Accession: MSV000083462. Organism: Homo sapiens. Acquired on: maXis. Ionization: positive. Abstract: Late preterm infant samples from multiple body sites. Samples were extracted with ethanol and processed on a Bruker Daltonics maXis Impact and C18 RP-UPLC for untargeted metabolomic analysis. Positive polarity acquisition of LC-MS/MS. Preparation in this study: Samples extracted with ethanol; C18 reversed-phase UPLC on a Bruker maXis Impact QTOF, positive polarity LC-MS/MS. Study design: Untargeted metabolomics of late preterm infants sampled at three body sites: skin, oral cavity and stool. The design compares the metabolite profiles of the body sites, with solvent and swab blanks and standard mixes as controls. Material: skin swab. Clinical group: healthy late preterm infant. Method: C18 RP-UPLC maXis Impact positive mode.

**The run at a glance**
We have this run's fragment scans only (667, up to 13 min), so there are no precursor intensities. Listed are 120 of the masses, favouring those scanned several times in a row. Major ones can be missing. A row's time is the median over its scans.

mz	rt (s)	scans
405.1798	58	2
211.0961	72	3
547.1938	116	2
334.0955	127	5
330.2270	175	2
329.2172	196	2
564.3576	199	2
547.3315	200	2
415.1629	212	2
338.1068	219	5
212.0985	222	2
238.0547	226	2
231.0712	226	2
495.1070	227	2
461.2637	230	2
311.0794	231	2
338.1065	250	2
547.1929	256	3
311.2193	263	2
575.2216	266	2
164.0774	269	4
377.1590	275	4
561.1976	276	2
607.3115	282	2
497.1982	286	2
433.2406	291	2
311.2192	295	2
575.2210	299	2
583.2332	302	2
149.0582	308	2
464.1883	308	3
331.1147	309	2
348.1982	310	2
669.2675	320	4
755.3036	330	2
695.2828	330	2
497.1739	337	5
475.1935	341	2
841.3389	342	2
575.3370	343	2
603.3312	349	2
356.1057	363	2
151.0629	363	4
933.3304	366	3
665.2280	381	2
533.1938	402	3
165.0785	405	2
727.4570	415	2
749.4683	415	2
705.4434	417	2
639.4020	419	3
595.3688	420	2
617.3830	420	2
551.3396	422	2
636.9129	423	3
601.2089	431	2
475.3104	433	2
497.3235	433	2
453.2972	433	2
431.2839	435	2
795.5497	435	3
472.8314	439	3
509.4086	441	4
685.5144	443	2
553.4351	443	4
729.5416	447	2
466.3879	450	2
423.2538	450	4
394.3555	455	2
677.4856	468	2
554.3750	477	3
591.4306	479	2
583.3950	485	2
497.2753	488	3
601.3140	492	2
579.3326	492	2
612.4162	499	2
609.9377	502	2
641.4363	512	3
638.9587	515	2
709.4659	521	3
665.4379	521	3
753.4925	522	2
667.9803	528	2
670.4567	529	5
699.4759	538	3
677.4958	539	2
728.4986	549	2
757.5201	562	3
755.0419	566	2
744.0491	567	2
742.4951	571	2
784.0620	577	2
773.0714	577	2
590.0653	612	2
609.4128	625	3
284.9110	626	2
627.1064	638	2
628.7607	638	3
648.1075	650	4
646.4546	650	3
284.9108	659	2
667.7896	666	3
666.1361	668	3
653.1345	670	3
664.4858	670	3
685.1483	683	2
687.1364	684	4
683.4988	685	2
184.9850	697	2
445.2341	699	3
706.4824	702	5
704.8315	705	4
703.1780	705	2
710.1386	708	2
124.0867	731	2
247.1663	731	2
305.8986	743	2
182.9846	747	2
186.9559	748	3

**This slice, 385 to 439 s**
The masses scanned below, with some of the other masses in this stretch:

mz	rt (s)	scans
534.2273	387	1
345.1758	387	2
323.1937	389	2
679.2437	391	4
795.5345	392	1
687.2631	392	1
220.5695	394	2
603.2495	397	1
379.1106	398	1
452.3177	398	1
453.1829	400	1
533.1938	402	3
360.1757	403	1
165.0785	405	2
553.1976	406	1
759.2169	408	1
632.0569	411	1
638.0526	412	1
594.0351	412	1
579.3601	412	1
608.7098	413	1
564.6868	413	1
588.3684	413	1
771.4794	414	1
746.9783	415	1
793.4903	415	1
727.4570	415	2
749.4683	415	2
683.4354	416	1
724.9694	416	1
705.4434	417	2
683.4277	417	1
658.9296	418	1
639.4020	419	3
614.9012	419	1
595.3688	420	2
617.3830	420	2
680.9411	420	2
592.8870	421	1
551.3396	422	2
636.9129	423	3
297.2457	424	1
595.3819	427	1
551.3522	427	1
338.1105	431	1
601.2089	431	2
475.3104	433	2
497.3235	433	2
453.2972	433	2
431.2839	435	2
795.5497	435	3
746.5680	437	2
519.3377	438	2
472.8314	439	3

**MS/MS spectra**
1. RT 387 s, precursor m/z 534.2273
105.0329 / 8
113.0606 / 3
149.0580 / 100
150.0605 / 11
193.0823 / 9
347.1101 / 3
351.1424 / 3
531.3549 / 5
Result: Ion formula probably C27H36NO10+. A better scan would help confirm this.

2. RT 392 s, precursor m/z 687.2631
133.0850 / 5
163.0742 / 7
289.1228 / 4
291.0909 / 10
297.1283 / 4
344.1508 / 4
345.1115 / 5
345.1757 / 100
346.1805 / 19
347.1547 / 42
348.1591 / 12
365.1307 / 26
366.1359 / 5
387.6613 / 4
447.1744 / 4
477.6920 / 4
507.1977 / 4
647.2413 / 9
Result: Ranked ion formulas (unconfirmed): C35H43O14+ 0.19; C33H44NaO14+ 0.10.

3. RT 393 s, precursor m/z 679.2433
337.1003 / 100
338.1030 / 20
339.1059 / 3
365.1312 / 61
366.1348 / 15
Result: Ion formula probably C38H40NaO10+. Another ion of the same compound would help confirm this. Estimated probability 0.67.

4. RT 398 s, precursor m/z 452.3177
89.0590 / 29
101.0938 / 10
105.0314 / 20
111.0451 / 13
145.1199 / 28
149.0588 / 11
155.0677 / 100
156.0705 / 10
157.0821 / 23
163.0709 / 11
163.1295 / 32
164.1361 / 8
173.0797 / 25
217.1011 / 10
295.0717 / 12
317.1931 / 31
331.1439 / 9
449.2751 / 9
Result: Ion formula C22H46NO8+; adduct and structure open. A better scan would help confirm this. Some main peaks are unassigned, so the spectrum may be mixed.

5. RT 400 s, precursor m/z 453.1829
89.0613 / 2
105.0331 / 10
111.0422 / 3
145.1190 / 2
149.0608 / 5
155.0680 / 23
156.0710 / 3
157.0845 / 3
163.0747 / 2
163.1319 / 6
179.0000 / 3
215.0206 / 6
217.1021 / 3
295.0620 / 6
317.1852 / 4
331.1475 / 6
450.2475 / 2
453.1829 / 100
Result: Low-mass fragments fit 163.1319 C8H19O3+, 89.0613 C4H9O2+.

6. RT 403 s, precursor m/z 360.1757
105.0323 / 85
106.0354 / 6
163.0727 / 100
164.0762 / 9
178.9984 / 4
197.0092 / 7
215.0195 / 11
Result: Ion formula C20H26NO5+; adduct and structure open. Some main peaks are unassigned, so the spectrum may be mixed.

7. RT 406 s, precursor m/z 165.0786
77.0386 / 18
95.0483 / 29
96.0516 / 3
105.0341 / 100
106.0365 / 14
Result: Ranked ion formulas (unconfirmed): C7H9N4O+ 0.27.

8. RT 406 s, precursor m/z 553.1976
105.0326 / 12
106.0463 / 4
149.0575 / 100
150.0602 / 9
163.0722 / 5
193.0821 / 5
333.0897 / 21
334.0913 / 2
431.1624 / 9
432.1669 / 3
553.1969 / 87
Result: Ion formula probably C30H31O10+. The selected precursor is its M+2 isotope peak.

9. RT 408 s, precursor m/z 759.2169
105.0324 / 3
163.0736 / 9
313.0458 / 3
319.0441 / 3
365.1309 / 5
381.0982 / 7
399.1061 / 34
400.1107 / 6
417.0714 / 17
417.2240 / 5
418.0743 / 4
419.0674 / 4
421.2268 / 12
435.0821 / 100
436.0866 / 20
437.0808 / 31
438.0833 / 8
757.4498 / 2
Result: Ranked ion formulas (unconfirmed): C27H44NaO23+ 0.20.

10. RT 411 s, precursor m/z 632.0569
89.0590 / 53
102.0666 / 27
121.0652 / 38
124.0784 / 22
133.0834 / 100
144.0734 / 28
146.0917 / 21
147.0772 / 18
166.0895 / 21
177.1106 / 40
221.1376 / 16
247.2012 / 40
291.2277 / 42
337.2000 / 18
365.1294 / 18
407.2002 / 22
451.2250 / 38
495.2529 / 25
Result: Low-mass fragments fit 89.0590 C4H9O2+. Often a marker: 89.0590 (polyethylene glycol unit); isomers are possible.

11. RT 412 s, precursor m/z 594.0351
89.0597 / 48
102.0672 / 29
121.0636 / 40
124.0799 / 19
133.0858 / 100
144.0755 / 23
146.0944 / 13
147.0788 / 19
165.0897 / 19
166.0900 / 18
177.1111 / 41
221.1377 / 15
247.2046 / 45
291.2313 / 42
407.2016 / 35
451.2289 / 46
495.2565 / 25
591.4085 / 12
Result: Low-mass fragments fit 144.0755 C5H10N3O2+, 89.0597 C4H9O2+. Often a marker: 89.0597 (polyethylene glycol unit); isomers are possible.

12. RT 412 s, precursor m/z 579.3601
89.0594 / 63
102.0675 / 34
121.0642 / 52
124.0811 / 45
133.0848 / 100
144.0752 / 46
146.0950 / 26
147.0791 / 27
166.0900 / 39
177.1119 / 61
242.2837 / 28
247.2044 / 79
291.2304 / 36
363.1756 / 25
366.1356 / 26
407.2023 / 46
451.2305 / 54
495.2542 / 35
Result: Low-mass fragments fit 144.0752 C5H10N3O2+, 89.0594 C4H9O2+. Often a marker: 89.0594 (polyethylene glycol unit); isomers are possible.

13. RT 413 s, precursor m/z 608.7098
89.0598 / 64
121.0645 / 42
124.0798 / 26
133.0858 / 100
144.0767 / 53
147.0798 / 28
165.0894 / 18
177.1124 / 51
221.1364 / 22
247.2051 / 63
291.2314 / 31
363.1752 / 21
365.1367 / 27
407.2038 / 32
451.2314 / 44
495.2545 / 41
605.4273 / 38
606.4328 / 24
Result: Low-mass fragments fit 89.0598 C4H9O2+. Often a marker: 89.0598 (polyethylene glycol unit); isomers are possible.

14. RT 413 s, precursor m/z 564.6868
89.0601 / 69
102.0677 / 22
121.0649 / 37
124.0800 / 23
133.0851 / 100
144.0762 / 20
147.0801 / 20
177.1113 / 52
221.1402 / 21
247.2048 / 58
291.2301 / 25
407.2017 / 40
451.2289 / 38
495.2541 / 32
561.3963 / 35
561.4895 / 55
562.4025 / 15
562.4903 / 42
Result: Low-mass fragments fit 89.0601 C4H9O2+. Often a marker: 89.0601 (polyethylene glycol unit); isomers are possible.

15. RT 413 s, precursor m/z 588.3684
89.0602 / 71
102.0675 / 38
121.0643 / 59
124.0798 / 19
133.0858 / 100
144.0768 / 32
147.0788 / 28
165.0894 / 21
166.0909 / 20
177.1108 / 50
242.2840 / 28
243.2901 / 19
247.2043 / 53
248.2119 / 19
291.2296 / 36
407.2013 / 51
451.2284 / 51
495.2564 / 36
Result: Low-mass fragments fit 89.0602 C4H9O2+. Often a marker: 89.0602 (polyethylene glycol unit); isomers are possible.

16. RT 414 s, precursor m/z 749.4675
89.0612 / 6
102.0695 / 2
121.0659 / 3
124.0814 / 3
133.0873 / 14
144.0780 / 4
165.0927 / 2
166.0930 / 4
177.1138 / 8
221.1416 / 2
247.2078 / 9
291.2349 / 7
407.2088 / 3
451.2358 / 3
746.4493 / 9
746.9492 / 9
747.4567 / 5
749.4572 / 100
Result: Low-mass fragments fit 89.0612 C4H9O2+. Often a marker: 89.0612 (polyethylene glycol unit); isomers are possible.

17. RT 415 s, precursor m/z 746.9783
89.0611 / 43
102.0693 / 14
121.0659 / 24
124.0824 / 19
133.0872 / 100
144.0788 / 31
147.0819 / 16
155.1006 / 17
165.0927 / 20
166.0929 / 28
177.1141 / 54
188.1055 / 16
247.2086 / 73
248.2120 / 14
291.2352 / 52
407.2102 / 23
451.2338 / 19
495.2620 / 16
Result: Low-mass fragments fit 89.0611 C4H9O2+. Often a marker: 89.0611 (polyethylene glycol unit); isomers are possible.

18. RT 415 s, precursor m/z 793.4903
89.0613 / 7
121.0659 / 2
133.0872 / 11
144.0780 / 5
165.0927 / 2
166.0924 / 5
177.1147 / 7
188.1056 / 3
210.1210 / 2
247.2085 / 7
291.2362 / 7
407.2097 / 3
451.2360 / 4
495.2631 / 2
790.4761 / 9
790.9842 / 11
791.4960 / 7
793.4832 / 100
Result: Low-mass fragments fit 89.0613 C4H9O2+. Often a marker: 89.0613 (polyethylene glycol unit); isomers are possible.

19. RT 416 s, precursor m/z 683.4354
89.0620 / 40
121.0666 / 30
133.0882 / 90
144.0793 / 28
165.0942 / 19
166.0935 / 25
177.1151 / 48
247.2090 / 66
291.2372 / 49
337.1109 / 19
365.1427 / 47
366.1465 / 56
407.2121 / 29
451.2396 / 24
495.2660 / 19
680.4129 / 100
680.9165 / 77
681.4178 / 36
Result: Ion formula probably C35H64NaO11+. A better scan would help confirm this.

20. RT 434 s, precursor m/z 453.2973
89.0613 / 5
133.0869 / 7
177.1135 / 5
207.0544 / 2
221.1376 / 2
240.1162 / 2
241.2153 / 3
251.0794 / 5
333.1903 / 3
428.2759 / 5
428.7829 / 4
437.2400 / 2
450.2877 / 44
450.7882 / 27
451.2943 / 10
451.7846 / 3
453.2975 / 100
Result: Ion formula probably C27H42NaO4+. Another ion of the same compound would help confirm this.

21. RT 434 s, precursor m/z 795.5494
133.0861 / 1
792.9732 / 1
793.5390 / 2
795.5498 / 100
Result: Ion formula probably C39H80NaO14+. Another ion of the same compound would help confirm this.

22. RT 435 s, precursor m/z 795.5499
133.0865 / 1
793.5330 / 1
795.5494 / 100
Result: Ion formula probably C39H80NaO14+. Another ion of the same compound would help confirm this.

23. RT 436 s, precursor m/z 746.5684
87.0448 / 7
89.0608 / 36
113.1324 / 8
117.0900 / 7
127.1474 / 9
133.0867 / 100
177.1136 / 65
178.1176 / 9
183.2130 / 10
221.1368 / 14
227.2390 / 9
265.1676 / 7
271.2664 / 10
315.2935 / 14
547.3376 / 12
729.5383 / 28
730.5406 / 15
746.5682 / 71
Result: Ion formula probably C37H80NO13+. A better scan would help confirm this. Estimated probability 0.62.
Peak formulas, by exact mass:
- 87.0448 = C4H7O2+
- 89.0608 = C4H9O2+
- 113.1324 = C8H17+
- 117.0900 = C6H13O2+
- 127.1474 = C9H19+
- 133.0867 = C6H13O3+
- 177.1136 = C8H17O4+
- 183.2130 = C13H27+
- 221.1368 = C10H21O5+
- 227.2390 = C15H31O+
- 271.2664 = C17H35O2+
- 547.3376 = C24H51O13+ (C13H29N lost)
- 729.5383 = C37H77O13+ (NH3 lost)
- 730.5406 = C36H76NO13+ (CH4 lost)
- 746.5682 = precursor
Candidates for C37H76O13 [M+NH4]+, with the chance of each:
- CCCCCCCCCCCCCOCCOCCOCCOCCOCCOCCOCCOCCOCCOCCOCCOCCO: 24%
- something else: 76%

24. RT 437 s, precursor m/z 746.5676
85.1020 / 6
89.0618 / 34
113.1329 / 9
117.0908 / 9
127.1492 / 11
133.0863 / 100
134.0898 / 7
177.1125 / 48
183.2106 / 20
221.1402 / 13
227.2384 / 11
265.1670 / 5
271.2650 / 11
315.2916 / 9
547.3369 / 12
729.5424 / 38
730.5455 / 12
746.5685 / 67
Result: C37H80NO13+; most likely C37H76O13 as [M+NH4]+. No structure assigned. Estimated probability 0.80. Class: Organooxygen compounds. A better scan would help confirm this.
Peak formulas, by exact mass:
- 85.1020 = C6H13+
- 113.1329 = C8H17+
- 117.0908 = C6H13O2+
- 127.1492 = C9H19+
- 133.0863 = C6H13O3+
- 177.1125 = C8H17O4+
- 183.2106 = C13H27+
- 221.1402 = C10H21O5+
- 227.2384 = C15H31O+
- 265.1670 = C12H25O6+
- 271.2650 = C17H35O2+
- 315.2916 = C19H39O3+
- 547.3369 = C24H51O13+ (C13H29N lost)
- 729.5424 = C37H77O13+ (NH3 lost)
- 746.5685 = precursor
Candidates for C37H76O13 [M+NH4]+, with the chance of each:
- CCCCCCCCCCCCCOCCOCCOCCOCCOCCOCCOCCOCCOCCOCCOCCOCCO: 32%
- something else: 68%

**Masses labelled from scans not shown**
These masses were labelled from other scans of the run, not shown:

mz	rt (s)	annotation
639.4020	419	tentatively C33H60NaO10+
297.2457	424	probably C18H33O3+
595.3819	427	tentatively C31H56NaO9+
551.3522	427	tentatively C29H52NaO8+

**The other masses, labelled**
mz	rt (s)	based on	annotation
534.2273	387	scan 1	tentatively C27H36NO10+
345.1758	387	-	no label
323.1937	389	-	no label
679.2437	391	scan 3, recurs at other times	tentatively C38H40NaO10+ (perhaps background, or a peak's tail)
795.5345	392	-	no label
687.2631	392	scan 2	no label
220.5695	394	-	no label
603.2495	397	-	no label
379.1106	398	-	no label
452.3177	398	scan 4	probably C22H46NO8+ (the spectrum may be mixed)
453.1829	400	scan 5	no label
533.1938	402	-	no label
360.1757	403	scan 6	probably C20H26NO5+ (the spectrum may be mixed)
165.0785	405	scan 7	no label
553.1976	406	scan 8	perhaps an isotope peak of C30H31O10+
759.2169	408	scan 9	no label
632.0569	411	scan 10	no label
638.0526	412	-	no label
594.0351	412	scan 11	no label
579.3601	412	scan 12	no label
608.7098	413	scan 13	no label
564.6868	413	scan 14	no label
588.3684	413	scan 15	no label
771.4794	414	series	likely a PEG-type polymer or detergent, one of a series 44.026 Da apart in neutral mass
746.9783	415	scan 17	no label
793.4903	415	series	likely a PEG-type polymer or detergent, one of a series 44.026 Da apart in neutral mass
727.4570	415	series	likely a PEG-type polymer or detergent, one of a series 44.026 Da apart in neutral mass
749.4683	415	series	likely a PEG-type polymer or detergent, one of a series 44.026 Da apart in neutral mass
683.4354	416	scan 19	tentatively C35H64NaO11+, in a PEG-type series, so probably a contaminant
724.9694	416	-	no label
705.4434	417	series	likely a PEG-type polymer or detergent, one of a series 44.026 Da apart in neutral mass
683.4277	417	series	likely a PEG-type polymer or detergent, one of a series 44.026 Da apart in neutral mass
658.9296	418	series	likely a PEG-type polymer or detergent, one of a series 44.026 Da apart in neutral mass
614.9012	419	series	likely a PEG-type polymer or detergent, one of a series 44.026 Da apart in neutral mass
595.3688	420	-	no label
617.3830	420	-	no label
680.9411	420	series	likely a PEG-type polymer or detergent, one of a series 44.026 Da apart in neutral mass
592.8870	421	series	likely a PEG-type polymer or detergent, one of a series 44.026 Da apart in neutral mass
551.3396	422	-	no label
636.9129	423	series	likely a PEG-type polymer or detergent, one of a series 44.026 Da apart in neutral mass
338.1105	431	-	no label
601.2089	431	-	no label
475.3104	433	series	likely a PEG-type polymer or detergent, one of a series 44.026 Da apart in neutral mass
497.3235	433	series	likely a PEG-type polymer or detergent, one of a series 44.026 Da apart in neutral mass
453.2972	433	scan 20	tentatively C27H42NaO4+, in a PEG-type series, so probably a contaminant
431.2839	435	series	likely a PEG-type polymer or detergent, one of a series 44.026 Da apart in neutral mass
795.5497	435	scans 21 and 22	tentatively C39H80NaO14+
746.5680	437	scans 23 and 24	probably C37H76O13 [M+NH4]+
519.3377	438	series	likely a PEG-type polymer or detergent, one of a series 44.026 Da apart in neutral mass
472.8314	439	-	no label